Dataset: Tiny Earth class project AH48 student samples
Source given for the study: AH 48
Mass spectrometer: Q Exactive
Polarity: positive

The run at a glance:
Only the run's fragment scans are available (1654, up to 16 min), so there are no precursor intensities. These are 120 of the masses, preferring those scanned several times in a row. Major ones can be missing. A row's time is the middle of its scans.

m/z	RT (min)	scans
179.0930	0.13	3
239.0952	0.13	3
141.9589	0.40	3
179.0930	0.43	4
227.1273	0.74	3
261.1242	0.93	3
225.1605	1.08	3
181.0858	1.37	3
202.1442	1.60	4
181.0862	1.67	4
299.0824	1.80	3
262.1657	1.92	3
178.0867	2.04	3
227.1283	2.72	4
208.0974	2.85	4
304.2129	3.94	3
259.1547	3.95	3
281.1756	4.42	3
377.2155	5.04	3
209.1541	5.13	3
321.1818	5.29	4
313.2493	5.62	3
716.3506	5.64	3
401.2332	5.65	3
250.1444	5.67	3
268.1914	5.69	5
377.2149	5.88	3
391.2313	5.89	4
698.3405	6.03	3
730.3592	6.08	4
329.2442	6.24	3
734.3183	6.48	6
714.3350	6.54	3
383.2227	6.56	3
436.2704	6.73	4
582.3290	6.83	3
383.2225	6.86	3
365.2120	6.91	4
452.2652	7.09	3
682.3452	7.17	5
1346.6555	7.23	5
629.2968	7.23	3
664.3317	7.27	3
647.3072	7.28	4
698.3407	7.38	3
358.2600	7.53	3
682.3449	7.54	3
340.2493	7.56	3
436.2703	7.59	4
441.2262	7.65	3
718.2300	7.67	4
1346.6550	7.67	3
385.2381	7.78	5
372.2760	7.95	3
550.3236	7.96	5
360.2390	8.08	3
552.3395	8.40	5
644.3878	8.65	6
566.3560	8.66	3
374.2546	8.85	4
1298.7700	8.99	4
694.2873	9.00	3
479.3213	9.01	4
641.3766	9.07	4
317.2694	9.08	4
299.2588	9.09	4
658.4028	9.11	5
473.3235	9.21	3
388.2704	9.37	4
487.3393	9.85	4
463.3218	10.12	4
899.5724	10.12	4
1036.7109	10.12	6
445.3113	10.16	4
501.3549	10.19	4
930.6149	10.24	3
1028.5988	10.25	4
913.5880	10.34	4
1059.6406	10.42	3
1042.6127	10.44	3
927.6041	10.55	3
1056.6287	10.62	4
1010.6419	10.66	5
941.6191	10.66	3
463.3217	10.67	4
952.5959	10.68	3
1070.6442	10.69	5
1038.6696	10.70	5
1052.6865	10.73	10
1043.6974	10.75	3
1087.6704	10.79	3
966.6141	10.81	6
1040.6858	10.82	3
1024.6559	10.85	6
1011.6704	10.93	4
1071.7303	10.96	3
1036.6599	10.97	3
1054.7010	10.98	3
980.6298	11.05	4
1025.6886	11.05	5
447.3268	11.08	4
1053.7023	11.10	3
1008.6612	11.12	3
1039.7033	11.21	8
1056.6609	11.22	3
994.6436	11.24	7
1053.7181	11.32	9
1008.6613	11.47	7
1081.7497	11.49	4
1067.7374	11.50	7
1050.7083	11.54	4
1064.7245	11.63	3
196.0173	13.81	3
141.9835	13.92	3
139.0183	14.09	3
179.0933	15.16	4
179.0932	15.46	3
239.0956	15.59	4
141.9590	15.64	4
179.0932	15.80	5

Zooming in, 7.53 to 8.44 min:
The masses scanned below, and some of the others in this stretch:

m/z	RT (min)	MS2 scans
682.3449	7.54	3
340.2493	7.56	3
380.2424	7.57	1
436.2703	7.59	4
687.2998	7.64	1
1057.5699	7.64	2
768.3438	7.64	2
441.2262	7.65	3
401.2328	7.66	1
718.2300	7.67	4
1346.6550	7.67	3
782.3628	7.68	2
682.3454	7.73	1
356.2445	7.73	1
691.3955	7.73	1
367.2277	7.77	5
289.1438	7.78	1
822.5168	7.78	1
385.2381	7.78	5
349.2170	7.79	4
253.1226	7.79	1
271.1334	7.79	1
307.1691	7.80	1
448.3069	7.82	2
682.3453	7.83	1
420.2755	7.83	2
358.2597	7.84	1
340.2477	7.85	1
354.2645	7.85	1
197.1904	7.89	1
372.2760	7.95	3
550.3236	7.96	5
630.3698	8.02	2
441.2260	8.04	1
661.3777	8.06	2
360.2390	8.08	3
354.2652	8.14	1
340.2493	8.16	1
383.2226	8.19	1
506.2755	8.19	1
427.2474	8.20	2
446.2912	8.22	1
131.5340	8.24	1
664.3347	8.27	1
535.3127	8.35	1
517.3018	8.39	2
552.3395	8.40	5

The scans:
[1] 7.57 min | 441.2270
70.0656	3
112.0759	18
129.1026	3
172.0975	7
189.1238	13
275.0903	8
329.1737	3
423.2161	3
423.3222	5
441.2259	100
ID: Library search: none. No formula scored well. Mass differences fit H2O to 423.2161. By mass alone: 172.0975 C8H14NO3+, 129.1026 C6H13N2O+, 112.0759 C6H10NO+, 70.0656 C4H8N+. Often a marker: 70.0656 (proline immonium); isomers are possible.

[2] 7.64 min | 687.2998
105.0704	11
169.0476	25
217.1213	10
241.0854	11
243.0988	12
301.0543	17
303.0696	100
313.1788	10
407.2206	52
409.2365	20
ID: C34H48NaO13+; most likely C34H48O13 as [M+Na]+. No structure assigned. Confidence 0.95.
Peak formulas, by exact mass: 105.0704: C8H9+ | 169.0476: C6H10NaO4+ | 217.1213: C12H18NaO2+ | 243.0988: C13H16NaO3+ | 301.0543: C10H14NaO9+ | 303.0696: C10H16NaO9+ | 313.1788: C18H26NaO3+ | 407.2206: C24H32NaO4+ | 409.2365: C24H34NaO4+
Possible structures for C34H48O13 [M+Na]+ (probability): CC1CCCC=CCCC(=O)CC(O)CC=CC=CC(OC2OC(COC(=O)CCC(=O)O)C(O)C(O)C2O)CC=CC=CC(=O)O1 (13%) | Macrolactin W, CC1CCCC=CC=CC(O)CC(O)CC=CC=CC(OC(=O)CCC(=O)OC2OC(CO)C(O)C(O)C2O)CC=CC=CC(=O)O1 (7%) | none of these (80%)

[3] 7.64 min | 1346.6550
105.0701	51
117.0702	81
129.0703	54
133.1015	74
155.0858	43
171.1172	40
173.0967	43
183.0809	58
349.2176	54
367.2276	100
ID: Tentatively CC1CCCC=CC=CC(O)CC(O)CC=CC=CC(OC2OC(COC(=O)CCC(=O)O)C(O)C(O)C2O)CC=CC=CC(=O)O1 or a related isomer (C34H48O13, [2M+NH4]+). Another ion of the same compound would help confirm this. Confidence 0.52.
Peak formulas, by exact mass: 105.0701: C8H9+ | 117.0702: C9H9+ | 129.0703: C10H9+ | 133.1015: C10H13+ | 155.0858: C12H11+ | 171.1172: C13H15+ | 173.0967: C12H13O+ | 183.0809: C13H11O+ | 349.2176: C24H29O2+ | 367.2276: C24H31O3+

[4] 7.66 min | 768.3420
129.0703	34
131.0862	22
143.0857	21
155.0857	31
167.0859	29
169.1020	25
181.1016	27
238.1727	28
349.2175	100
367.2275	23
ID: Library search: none. No formula scored well. By mass alone: 169.1020 C13H13+, 155.0857 C12H11+, 143.0857 C11H11+, 131.0862 C10H11+, 129.0703 C10H9+.

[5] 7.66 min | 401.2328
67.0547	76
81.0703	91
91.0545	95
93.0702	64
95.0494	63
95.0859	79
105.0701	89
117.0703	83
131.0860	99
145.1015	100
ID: Ion formula C24H33O5+; adduct and structure open. Confidence 0.98.
Peak formulas, by exact mass: 67.0547: C5H7+ | 81.0703: C6H9+ | 91.0545: C7H7+ | 93.0702: C7H9+ | 95.0494: C6H7O+ | 95.0859: C7H11+ | 105.0701: C8H9+ | 117.0703: C9H9+ | 131.0860: C10H11+ | 145.1015: C11H13+
Possible structures (probability): Bamemacrolactin E, CC1CCCC=CC=CC(O)CC(O)C(O)C=CC=CC(O)CC=CC=CC(=O)O1 as [M+H-H2O]+ (9%) | Gageomacrolactin 1, CC1CCCC=CC=CC(O)CC(O)CC2OC2C=CC(O)CC=CC=CC(=O)O1 as [M+H-H2O]+ (6%) | Desacetylcinobufagin, CC12CCC(O)CC1CCC1C2CCC2(C)C(c3ccc(=O)oc3)C(O)C3OC132 as [M+H]+ (5%) | none of these (80%)

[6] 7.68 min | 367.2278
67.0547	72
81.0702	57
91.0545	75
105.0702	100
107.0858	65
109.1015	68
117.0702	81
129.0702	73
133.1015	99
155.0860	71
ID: Ion formula C24H31O3+; adduct and structure open. Confidence 1.00.
Peak formulas, by exact mass: 67.0547: C5H7+ | 81.0702: C6H9+ | 91.0545: C7H7+ | 105.0702: C8H9+ | 107.0858: C8H11+ | 109.1015: C8H13+ | 117.0702: C9H9+ | 129.0702: C10H9+ | 133.1015: C10H13+ | 155.0860: C12H11+

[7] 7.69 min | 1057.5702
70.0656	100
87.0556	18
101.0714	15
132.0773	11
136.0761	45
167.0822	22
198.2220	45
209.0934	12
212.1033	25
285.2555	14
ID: C49H77N12O14+; most likely C49H76N12O14 as [M+H]+. No structure assigned. Confidence 0.92.
Peak formulas, by exact mass: 70.0656: C4H8N+ | 87.0556: C3H7N2O+ | 101.0714: C4H9N2O+ | 132.0773: C4H10N3O2+ | 136.0761: C8H10NO+ | 167.0822: C8H11N2O2+ | 198.2220: C13H28N+ | 209.0934: C10H13N2O3+ | 212.1033: C9H14N3O3+ | 285.2555: C16H33N2O2+
Possible structures for C49H76N12O14 [M+H]+ (probability): Iturin A-4, CC(C)CCCCCCCCCC1CC(O)=NC(CC(N)=O)C(O)=NC(Cc2ccc(O)cc2)C(O)=NC(CC(N)=O)C(O)=NC(CCC(N)=O)C(=O)N2CCCC2C(O)=NC(CC(N)=O)C(O)=NC(CO)C(O)=N1 (16%) | C-15 iturin A, CCC(C)CCCCCCCCC1CC(=O)NC(CC(N)=O)C(=O)NC(Cc2ccc(O)cc2)C(=O)NC(CC(N)=O)C(=O)NC(CCC(N)=O)C(=O)N2CCCC2C(=O)NC(CC(N)=O)C(=O)NC(CO)C(=O)N1 (6%) | none of these (78%)

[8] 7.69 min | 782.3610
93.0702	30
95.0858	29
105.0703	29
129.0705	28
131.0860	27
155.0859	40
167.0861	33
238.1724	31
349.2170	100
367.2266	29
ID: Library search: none. No formula scored well. By mass alone: 155.0859 C12H11+, 131.0860 C10H11+, 129.0705 C10H9+, 105.0703 C8H9+, 95.0858 C7H11+, 93.0702 C7H9+.

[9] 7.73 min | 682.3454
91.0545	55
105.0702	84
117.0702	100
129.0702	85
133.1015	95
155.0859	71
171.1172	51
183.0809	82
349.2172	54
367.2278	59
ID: Comes out with scan 3, and together they fit one molecule, C34H48O13, as [2M+NH4]+ there and [M+NH4]+ here. Going by this scan only: Tentatively Macrolactin W, CC1CCCC=CC=CC(O)CC(O)CC=CC=CC(OC(=O)CCC(=O)OC2OC(CO)C(O)C(O)C2O)CC=CC=CC(=O)O1 or a related isomer (C34H48O13, [M+NH4]+). Confidence 0.51.
Peak formulas, by exact mass: 91.0545: C7H7+ | 105.0702: C8H9+ | 117.0702: C9H9+ | 129.0702: C10H9+ | 133.1015: C10H13+ | 155.0859: C12H11+ | 171.1172: C13H15+ | 183.0809: C13H11O+ | 349.2172: C24H29O2+ | 367.2278: C24H31O3+
Possible structures for C34H48O13 [M+NH4]+ (probability): Macrolactin W, CC1CCCC=CC=CC(O)CC(O)CC=CC=CC(OC(=O)CCC(=O)OC2OC(CO)C(O)C(O)C2O)CC=CC=CC(=O)O1 (18%) | CC1CCCC=CCCC(=O)CC(O)CC=CC=CC(OC2OC(COC(=O)CCC(=O)O)C(O)C(O)C2O)CC=CC=CC(=O)O1 (10%) | none of these (72%)

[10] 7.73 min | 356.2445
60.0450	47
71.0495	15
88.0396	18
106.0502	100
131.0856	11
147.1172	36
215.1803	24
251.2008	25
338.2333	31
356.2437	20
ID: C19H34NO5+; most likely C19H33NO5 as [M+H]+. No structure assigned. Confidence 0.84.
Peak formulas, by exact mass: 60.0450: C2H6NO+ | 71.0495: C4H7O+ | 88.0396: C3H6NO2+ | 106.0502: C3H8NO3+ | 131.0856: C10H11+ | 147.1172: C11H15+ | 215.1803: C16H23+ | 251.2008: C16H27O2+ | 338.2333: C19H32NO4+ loss of H2O | 356.2437: C19H34NO5+ precursor

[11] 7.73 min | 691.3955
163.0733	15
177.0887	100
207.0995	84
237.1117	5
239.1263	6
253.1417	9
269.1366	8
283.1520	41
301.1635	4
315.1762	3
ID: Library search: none. Formula candidates: C36H61NaO9P+ 0.30.

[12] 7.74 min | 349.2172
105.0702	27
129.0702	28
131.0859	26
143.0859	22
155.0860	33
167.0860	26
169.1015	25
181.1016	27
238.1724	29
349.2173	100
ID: Ion formula C24H29O2+; adduct and structure open. Confidence 0.99.
Peak formulas, by exact mass: 105.0702: C8H9+ | 129.0702: C10H9+ | 131.0859: C10H11+ | 143.0859: C11H11+ | 155.0860: C12H11+ | 167.0860: C13H11+ | 169.1015: C13H13+ | 181.1016: C14H13+ | 238.1724: C18H22+• | 349.2173: C24H29O2+ precursor

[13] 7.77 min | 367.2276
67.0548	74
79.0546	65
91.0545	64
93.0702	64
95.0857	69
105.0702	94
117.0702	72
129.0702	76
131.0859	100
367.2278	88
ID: Ion formula C24H31O3+; adduct and structure open. Confidence 1.00.
Peak formulas, by exact mass: 67.0548: C5H7+ | 79.0546: C6H7+ | 91.0545: C7H7+ | 93.0702: C7H9+ | 95.0857: C7H11+ | 105.0702: C8H9+ | 117.0702: C9H9+ | 129.0702: C10H9+ | 131.0859: C10H11+ | 367.2278: C24H31O3+ precursor

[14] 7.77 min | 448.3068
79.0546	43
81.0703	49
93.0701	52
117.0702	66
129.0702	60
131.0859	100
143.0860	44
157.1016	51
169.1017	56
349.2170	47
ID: Ion formula C26H42NO5+; adduct and structure open. Confidence 0.99.
Peak formulas, by exact mass: 79.0546: C6H7+ | 81.0703: C6H9+ | 93.0701: C7H9+ | 117.0702: C9H9+ | 129.0702: C10H9+ | 131.0859: C10H11+ | 143.0860: C11H11+ | 157.1016: C12H13+ | 169.1017: C13H13+ | 349.2170: C24H29O2+

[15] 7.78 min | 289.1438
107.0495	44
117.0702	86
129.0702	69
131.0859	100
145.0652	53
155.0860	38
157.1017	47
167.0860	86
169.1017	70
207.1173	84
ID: Ion formula C17H21O4+; adduct and structure open. Confidence 1.00.
Peak formulas, by exact mass: 107.0495: C7H7O+ | 117.0702: C9H9+ | 129.0702: C10H9+ | 131.0859: C10H11+ | 145.0652: C10H9O+ | 155.0860: C12H11+ | 157.1017: C12H13+ | 167.0860: C13H11+ | 169.1017: C13H13+ | 207.1173: C16H15+

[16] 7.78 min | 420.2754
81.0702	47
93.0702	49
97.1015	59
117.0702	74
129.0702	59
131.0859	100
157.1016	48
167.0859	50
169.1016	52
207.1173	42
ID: Ion formula C24H38NO5+; adduct and structure open. Confidence 1.00.
Peak formulas, by exact mass: 81.0702: C6H9+ | 93.0702: C7H9+ | 97.1015: C7H13+ | 117.0702: C9H9+ | 129.0702: C10H9+ | 131.0859: C10H11+ | 157.1016: C12H13+ | 167.0859: C13H11+ | 169.1016: C13H13+ | 207.1173: C16H15+

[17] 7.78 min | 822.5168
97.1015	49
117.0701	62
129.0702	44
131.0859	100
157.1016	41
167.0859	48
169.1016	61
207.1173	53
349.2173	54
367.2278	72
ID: Tentatively Macrolactin A, CC1CCCC=CC=CC(O)CC(O)CC=CC=CC(O)CC=CC=CC(=O)O1 or a related isomer (C24H34O5, [2M+NH4]+). Another ion of the same compound would help confirm this. Confidence 0.51.
Peak formulas, by exact mass: 97.1015: C7H13+ | 117.0701: C9H9+ | 129.0702: C10H9+ | 131.0859: C10H11+ | 157.1016: C12H13+ | 167.0859: C13H11+ | 169.1016: C13H13+ | 207.1173: C16H15+ | 349.2173: C24H29O2+ | 367.2278: C24H31O3+

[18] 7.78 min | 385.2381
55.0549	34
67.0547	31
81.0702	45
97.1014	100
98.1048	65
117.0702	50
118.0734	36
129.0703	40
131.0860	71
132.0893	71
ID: Elutes with scan 17, and together they fit one molecule, C24H34O5, as [2M+NH4]+ there and [M+H-H2O]+ here. So this ion is probably C24H33O4+.
Peak formulas, by exact mass: 55.0549: C4H7+ | 67.0547: C5H7+ | 81.0702: C6H9+ | 97.1014: C7H13+ | 117.0702: C9H9+ | 129.0703: C10H9+ | 131.0860: C10H11+
Possible structures for C24H32O4 [M+H]+ (probability): Etynodiol diacetate, C#CC1(OC(C)=O)CCC2C3CCC4=CC(OC(C)=O)CCC4C3CCC21C (34%) | Resibufogenin, CC12CCC(O)CC1CCC1C2CCC2(C)C(c3ccc(=O)oc3)CC3OC312 (17%) | CC(c1ccccc1)C(O)C=CC1C2CCC(O2)C1CC=CCCCC(=O)O (6%) | none of these (43%)

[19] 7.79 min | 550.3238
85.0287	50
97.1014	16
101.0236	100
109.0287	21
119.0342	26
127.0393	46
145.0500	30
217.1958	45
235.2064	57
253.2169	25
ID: C26H48NO11+; most likely C26H44O11 as [M+NH4]+. No structure assigned. Confidence 0.99.
Peak formulas, by exact mass: 85.0287: C4H5O2+ | 97.1014: C7H13+ | 101.0236: C4H5O3+ | 109.0287: C6H5O2+ | 119.0342: C4H7O4+ | 127.0393: C6H7O3+ | 145.0500: C6H9O4+ | 217.1958: C16H25+ | 235.2064: C16H27O+ | 253.2169: C16H29O2+

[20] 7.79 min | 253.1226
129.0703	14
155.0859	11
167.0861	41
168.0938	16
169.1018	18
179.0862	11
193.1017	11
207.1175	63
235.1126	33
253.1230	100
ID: Ion formula C17H17O2+; adduct and structure open. Confidence 0.99.
Peak formulas, by exact mass: 129.0703: C10H9+ | 155.0859: C12H11+ loss of C5H6O2 | 167.0861: C13H11+ loss of C4H6O2 | 168.0938: C13H12+• | 169.1018: C13H13+ loss of C4H4O2 | 179.0862: C14H11+ loss of C3H6O2 | 193.1017: C15H13+ loss of C2H4O2 | 207.1175: C16H15+ loss of CH2O2 | 235.1126: C17H15O+ loss of H2O | 253.1230: C17H17O2+ precursor

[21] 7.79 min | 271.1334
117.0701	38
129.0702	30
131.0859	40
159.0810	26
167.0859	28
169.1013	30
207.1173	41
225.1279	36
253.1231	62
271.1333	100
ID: Ion formula C17H19O3+; adduct and structure open. Confidence 1.00.
Peak formulas, by exact mass: 117.0701: C9H9+ | 129.0702: C10H9+ | 131.0859: C10H11+ | 159.0810: C11H11O+ | 167.0859: C13H11+ | 169.1013: C13H13+ | 207.1173: C16H15+ loss of CH2O2 + H2O | 225.1279: C16H17O+ loss of CH2O2 | 253.1231: C17H17O2+ loss of H2O | 271.1333: C17H19O3+ precursor

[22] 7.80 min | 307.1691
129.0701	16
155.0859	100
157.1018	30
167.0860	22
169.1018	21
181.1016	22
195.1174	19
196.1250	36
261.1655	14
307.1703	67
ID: Ion formula C21H23O2+; adduct and structure open. Confidence 1.00.
Peak formulas, by exact mass: 129.0701: C10H9+ | 155.0859: C12H11+ | 157.1018: C12H13+ | 167.0860: C13H11+ | 169.1018: C13H13+ | 181.1016: C14H13+ | 195.1174: C15H15+ | 196.1250: C15H16+• | 261.1655: C20H21+ loss of CH2O2 | 307.1703: C21H23O2+ precursor

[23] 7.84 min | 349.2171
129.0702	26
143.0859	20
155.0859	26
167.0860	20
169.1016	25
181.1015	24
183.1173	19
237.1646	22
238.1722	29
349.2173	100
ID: Ion formula C24H29O2+; adduct and structure open. Confidence 0.99.
Peak formulas, by exact mass: 129.0702: C10H9+ | 143.0859: C11H11+ | 155.0859: C12H11+ | 167.0860: C13H11+ | 169.1016: C13H13+ | 181.1015: C14H13+ | 183.1173: C14H15+ | 237.1646: C18H21+ | 238.1722: C18H22+• | 349.2173: C24H29O2+ precursor

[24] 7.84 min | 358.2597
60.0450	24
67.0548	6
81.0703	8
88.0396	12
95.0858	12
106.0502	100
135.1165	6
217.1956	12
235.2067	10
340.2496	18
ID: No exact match. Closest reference: 3-hydroxyhexadecanoyl serine, CCCCCCCCCCCCCC(O)CC(=O)NC(CO)C(=O)O ([M+H]+ 360.2744), shifted by -2.0157 (-H2). Likely C19H35NO5, observed as [M+H]+. Reads as two fewer hydrogens (one more ring or double bond). The link is tentative.
Peak formulas, by exact mass: 60.0450: C2H6NO+ | 67.0548: C5H7+ | 81.0703: C6H9+ | 88.0396: C3H6NO2+ | 95.0858: C7H11+ | 106.0502: C3H8NO3+ | 135.1165: C10H15+ | 217.1956: C16H25+ | 235.2067: C16H27O+ | 340.2496: C19H34NO4+ loss of H2O

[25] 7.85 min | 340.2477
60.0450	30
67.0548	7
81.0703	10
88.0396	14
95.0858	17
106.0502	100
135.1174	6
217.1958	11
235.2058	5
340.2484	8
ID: Level 3: related to the [M+H-H2O]+ ion of 3-hydroxylauroyl serine, CCCCCCCCCC(O)CC(=O)NC(CO)C(=O)O, with +C4H6 (+54.0470 Da). Ion formula C19H34NO4+. The scaffold is a hypothesis.
Peak formulas, by exact mass: 60.0450: C2H6NO+ | 67.0548: C5H7+ | 81.0703: C6H9+ | 88.0396: C3H6NO2+ | 95.0858: C7H11+ | 106.0502: C3H8NO3+ | 135.1174: C10H15+ | 217.1958: C16H25+ | 235.2058: C16H27O+ | 340.2484: C19H34NO4+ precursor

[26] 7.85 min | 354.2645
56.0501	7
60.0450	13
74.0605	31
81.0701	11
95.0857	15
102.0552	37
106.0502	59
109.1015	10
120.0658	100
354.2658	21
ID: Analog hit: FA 14:1 amide of threonine | [M+H]+ | delta +26.0157 | +C2H2. Formula C20H35NO4, [M+H]+. Likely change: C2H2 more (two carbons and a double bond).
Peak formulas, by exact mass: 56.0501: C3H6N+ | 60.0450: C2H6NO+ | 74.0605: C3H8NO+ | 81.0701: C6H9+ | 95.0857: C7H11+ | 102.0552: C4H8NO2+ | 106.0502: C3H8NO3+ | 109.1015: C8H13+ | 120.0658: C4H10NO3+ | 354.2658: C20H36NO4+ precursor

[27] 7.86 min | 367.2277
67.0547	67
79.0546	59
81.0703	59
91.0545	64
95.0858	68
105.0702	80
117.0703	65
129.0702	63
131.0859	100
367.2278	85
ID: Ion formula C24H31O3+; adduct and structure open. Confidence 1.00.
Peak formulas, by exact mass: 67.0547: C5H7+ | 79.0546: C6H7+ | 81.0703: C6H9+ | 91.0545: C7H7+ | 95.0858: C7H11+ | 105.0702: C8H9+ | 117.0703: C9H9+ | 129.0702: C10H9+ | 131.0859: C10H11+ | 367.2278: C24H31O3+ precursor

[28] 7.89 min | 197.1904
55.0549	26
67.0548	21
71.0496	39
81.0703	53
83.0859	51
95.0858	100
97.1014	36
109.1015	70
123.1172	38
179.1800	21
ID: Ion formula C13H25O+; adduct and structure open. Confidence 0.92.
Peak formulas, by exact mass: 55.0549: C4H7+ | 67.0548: C5H7+ | 71.0496: C4H7O+ | 81.0703: C6H9+ | 83.0859: C6H11+ | 95.0858: C7H11+ | 97.1014: C7H13+ | 109.1015: C8H13+ loss of C5H12O | 123.1172: C9H15+ loss of C4H10O | 179.1800: C13H23+ loss of H2O

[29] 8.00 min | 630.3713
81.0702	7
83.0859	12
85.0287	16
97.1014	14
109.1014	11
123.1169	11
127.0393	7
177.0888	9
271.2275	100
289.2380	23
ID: Best ion formula, uncertain: C28H56NO14+.
Peak formulas, by exact mass: 81.0702: C6H9+ | 83.0859: C6H11+ | 85.0287: C4H5O2+ | 97.1014: C7H13+ | 109.1014: C8H13+ | 123.1169: C9H15+ | 127.0393: C6H7O3+ | 271.2275: C16H31O3+ | 289.2380: C16H33O4+

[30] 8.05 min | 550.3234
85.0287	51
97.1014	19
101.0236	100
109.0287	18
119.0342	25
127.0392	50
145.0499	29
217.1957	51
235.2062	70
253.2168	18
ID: C26H48NO11+; most likely C26H44O11 as [M+NH4]+. No structure assigned. Confidence 0.99.
Peak formulas, by exact mass: 85.0287: C4H5O2+ | 97.1014: C7H13+ | 101.0236: C4H5O3+ | 109.0287: C6H5O2+ | 119.0342: C4H7O4+ | 127.0392: C6H7O3+ | 145.0499: C6H9O4+ | 217.1957: C16H25+ | 235.2062: C16H27O+ | 253.2168: C16H29O2+

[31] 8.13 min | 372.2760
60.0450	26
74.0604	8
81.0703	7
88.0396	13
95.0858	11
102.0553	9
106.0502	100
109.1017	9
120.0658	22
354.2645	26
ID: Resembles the [M+H]+ spectrum of 3-hydroxyhexadecanoyl serine (CCCCCCCCCCCCCC(O)CC(=O)NC(CO)C(=O)O, m/z 360.2744); the precursor differs by +C. So [M+H]+ of C20H37NO5. The scaffold is a hypothesis.
Peak formulas, by exact mass: 60.0450: C2H6NO+ | 81.0703: C6H9+ | 88.0396: C3H6NO2+ | 95.0858: C7H11+ | 106.0502: C3H8NO3+ | 109.1017: C8H13+ | 354.2645: C20H36NO4+ loss of H2O

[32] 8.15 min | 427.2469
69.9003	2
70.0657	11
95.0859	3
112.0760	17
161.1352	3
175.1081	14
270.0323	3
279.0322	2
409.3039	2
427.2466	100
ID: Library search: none. No formula scored well. By mass alone: 112.0760 C6H10NO+, 95.0859 C7H11+, 70.0657 C4H8N+. Often a marker: 70.0657 (proline immonium); isomers are possible.

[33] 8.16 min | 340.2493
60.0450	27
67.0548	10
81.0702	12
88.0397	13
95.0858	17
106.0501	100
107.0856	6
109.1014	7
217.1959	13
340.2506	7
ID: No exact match. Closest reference: 3-hydroxyhexadecanoyl serine, CCCCCCCCCCCCCC(O)CC(=O)NC(CO)C(=O)O ([M+H-H2O]+ 342.2639), shifted by -2.0157 (-H2). That gives C19H34NO4+. The link is tentative.
Peak formulas, by exact mass: 60.0450: C2H6NO+ | 67.0548: C5H7+ | 81.0702: C6H9+ | 88.0397: C3H6NO2+ | 95.0858: C7H11+ | 106.0501: C3H8NO3+ | 107.0856: C8H11+ | 109.1014: C8H13+ | 217.1959: C16H25+ | 340.2506: C19H34NO4+ precursor

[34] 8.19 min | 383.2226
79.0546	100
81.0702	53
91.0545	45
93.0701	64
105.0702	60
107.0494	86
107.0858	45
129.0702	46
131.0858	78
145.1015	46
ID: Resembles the [M+H]+ spectrum of Bufarenogin (CC12CCC(O)CC1CCC1C2C(=O)C(O)C2(C)C(c3ccc(=O)oc3)CCC12O, m/z 417.2272); the precursor differs by -H2O2. So [M+H]+ of C24H30O4. Treat the relationship as a lead only.
Peak formulas, by exact mass: 79.0546: C6H7+ | 81.0702: C6H9+ | 91.0545: C7H7+ | 93.0701: C7H9+ | 105.0702: C8H9+ | 107.0494: C7H7O+ | 107.0858: C8H11+ | 129.0702: C10H9+ | 131.0858: C10H11+ | 145.1015: C11H13+

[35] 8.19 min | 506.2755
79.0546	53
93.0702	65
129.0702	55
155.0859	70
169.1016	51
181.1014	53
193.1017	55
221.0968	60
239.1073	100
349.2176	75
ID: Tentatively 7-o-malonyl macrolactin A, CC1CCCC=CC=CC(O)CC(O)CC=CC=CC(OC(=O)CC(=O)O)CC=CC=CC(=O)O1 (C27H36O8, [M+NH4]+). Confidence 0.60.
Peak formulas, by exact mass: 79.0546: C6H7+ | 93.0702: C7H9+ | 129.0702: C10H9+ | 155.0859: C12H11+ | 169.1016: C13H13+ | 181.1014: C14H13+ | 193.1017: C15H13+ | 221.0968: C16H13O+ | 239.1073: C16H15O2+ | 349.2176: C24H29O2+
Possible structures for C27H36O8 [M+NH4]+ (probability): 7-o-malonyl macrolactin A, CC1CCCC=CC=CC(O)CC(O)CC=CC=CC(OC(=O)CC(=O)O)CC=CC=CC(=O)O1 (60%) | none of these (40%)

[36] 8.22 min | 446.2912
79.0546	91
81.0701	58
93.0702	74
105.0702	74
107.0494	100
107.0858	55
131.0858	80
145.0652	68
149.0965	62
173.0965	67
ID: Best ion formula, uncertain: C26H40NO5+. Confidence 0.81.
Peak formulas, by exact mass: 79.0546: C6H7+ | 81.0701: C6H9+ | 93.0702: C7H9+ | 105.0702: C8H9+ | 107.0494: C7H7O+ | 107.0858: C8H11+ | 131.0858: C10H11+ | 145.0652: C10H9O+ | 149.0965: C10H13O+ | 173.0965: C12H13O+

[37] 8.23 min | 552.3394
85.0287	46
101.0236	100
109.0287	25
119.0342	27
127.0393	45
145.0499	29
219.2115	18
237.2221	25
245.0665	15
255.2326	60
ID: C26H50NO11+; most likely C26H46O11 as [M+NH4]+. No structure assigned. Confidence 0.99.
Peak formulas, by exact mass: 85.0287: C4H5O2+ | 101.0236: C4H5O3+ | 109.0287: C6H5O2+ | 119.0342: C4H7O4+ | 127.0393: C6H7O3+ | 145.0499: C6H9O4+ | 219.2115: C16H27+ | 237.2221: C16H29O+ | 245.0665: C10H13O7+ | 255.2326: C16H31O2+

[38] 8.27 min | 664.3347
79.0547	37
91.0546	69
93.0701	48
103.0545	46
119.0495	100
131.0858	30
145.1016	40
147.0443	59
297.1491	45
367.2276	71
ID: Best ion formula, uncertain: C34H50NO12+. Confidence 0.78.
Peak formulas, by exact mass: 79.0547: C6H7+ | 91.0546: C7H7+ | 93.0701: C7H9+ | 103.0545: C8H7+ | 119.0495: C8H7O+ | 131.0858: C10H11+ | 145.1016: C11H13+ | 147.0443: C9H7O2+ | 297.1491: C19H21O3+ | 367.2276: C24H31O3+

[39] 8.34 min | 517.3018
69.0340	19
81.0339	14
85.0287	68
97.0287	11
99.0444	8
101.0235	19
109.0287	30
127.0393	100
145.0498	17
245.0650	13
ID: Appears at about the same time as scan 37, and the two masses fit one molecule, C26H46O11, as [M+NH4]+ there and [M+H-H2O]+ here. That would make the ion C26H45O10+.
Peak formulas, by exact mass: 69.0340: C4H5O+ | 81.0339: C5H5O+ | 85.0287: C4H5O2+ | 97.0287: C5H5O2+ | 99.0444: C5H7O2+ | 101.0235: C4H5O3+ | 109.0287: C6H5O2+ | 127.0393: C6H7O3+ | 145.0498: C6H9O4+

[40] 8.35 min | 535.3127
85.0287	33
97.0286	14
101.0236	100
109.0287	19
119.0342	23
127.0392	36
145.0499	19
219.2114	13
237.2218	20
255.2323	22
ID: Elutes with scan 37, and together they fit one molecule, C26H46O11, as [M+NH4]+ there and [M+H]+ here. The ion is then C26H47O11+.
Peak formulas, by exact mass: 85.0287: C4H5O2+ | 97.0286: C5H5O2+ | 101.0236: C4H5O3+ | 109.0287: C6H5O2+ | 119.0342: C4H7O4+ | 127.0392: C6H7O3+ | 145.0499: C6H9O4+ | 219.2114: C16H27+ | 237.2218: C16H29O+ | 255.2323: C16H31O2+

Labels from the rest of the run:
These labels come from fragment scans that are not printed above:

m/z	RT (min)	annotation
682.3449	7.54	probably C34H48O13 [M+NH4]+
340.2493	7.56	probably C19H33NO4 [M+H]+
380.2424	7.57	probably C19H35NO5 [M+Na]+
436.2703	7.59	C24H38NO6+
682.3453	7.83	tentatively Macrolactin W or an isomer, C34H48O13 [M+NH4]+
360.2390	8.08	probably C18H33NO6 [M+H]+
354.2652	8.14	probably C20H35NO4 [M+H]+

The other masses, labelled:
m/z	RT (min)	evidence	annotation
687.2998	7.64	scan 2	probably C34H48O13 [M+Na]+
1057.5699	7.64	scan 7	probably C49H76N12O14 [M+H]+
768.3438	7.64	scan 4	unassigned
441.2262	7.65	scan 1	unassigned
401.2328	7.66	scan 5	C24H33O5+
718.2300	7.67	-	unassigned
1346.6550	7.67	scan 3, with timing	tentatively CC1CCCC=CC=CC(O)CC(O)CC=CC=CC(OC2OC(COC(=O)CCC(=O)O)C(O)C(O)C2O)CC=CC=CC(=O)O1 or an isomer, C34H48O13 [2M+NH4]+, though it may just be [2M+NH4]+ of the molecule that gives 682.3454 (tentatively Macrolactin W or an isomer)
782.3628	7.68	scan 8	unassigned
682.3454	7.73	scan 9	tentatively Macrolactin W or an isomer, C34H48O13 [M+NH4]+
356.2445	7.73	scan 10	probably C19H33NO5 [M+H]+
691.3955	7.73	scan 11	unassigned
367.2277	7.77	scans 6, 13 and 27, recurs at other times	C24H31O3+ (perhaps background, or a peak's tail)
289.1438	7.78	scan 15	C17H21O4+
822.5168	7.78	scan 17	tentatively Macrolactin A or an isomer, C24H34O5 [2M+NH4]+
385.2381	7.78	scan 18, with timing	probably [M+H-H2O]+ of the molecule that gives 822.5168 (tentatively Macrolactin A or an isomer)
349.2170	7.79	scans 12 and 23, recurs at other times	C24H29O2+ (perhaps background, or a peak's tail)
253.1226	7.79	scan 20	C17H17O2+
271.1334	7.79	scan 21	C17H19O3+
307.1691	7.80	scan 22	C21H23O2+
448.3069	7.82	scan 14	C26H42NO5+
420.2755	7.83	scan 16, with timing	probably [M+NH4]+ of the molecule that gives 822.5168 (tentatively Macrolactin A or an isomer)
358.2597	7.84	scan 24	probably C19H35NO5 [M+H]+
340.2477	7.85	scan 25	C19H34NO4+
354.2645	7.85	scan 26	probably C20H35NO4 [M+H]+
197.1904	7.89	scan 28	C13H25O+
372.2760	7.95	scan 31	probably C20H37NO5 [M+H]+
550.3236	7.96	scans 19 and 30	probably C26H44O11 [M+NH4]+
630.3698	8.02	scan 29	tentatively C28H56NO14+
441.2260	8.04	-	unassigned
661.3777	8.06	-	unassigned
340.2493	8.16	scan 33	C19H34NO4+
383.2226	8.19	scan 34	probably C24H30O4 [M+H]+
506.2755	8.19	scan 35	tentatively 7-o-malonyl macrolactin A, C27H36O8 [M+NH4]+
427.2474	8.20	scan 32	unassigned
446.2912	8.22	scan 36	tentatively C26H40NO5+
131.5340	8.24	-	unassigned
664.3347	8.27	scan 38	tentatively C34H50NO12+
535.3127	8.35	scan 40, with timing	probably [M+H]+ of the molecule that gives 552.3395 (C26H46O11)
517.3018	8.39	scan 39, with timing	probably [M+H-H2O]+ of the molecule that gives 552.3395 (C26H46O11)
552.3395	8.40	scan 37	probably C26H46O11 [M+NH4]+

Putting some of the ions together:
- At 7.78 min, 3 masses probably come from one molecule, tentatively Macrolactin A or an isomer (C24H34O5): 822.5168 [2M+NH4]+, 420.2755 [M+NH4]+ and 385.2381 [M+H-H2O]+.
- At 8.40 min, 3 masses probably come from one molecule, C26H46O11: 552.3395 [M+NH4]+, 535.3127 [M+H]+ and 517.3018 [M+H-H2O]+.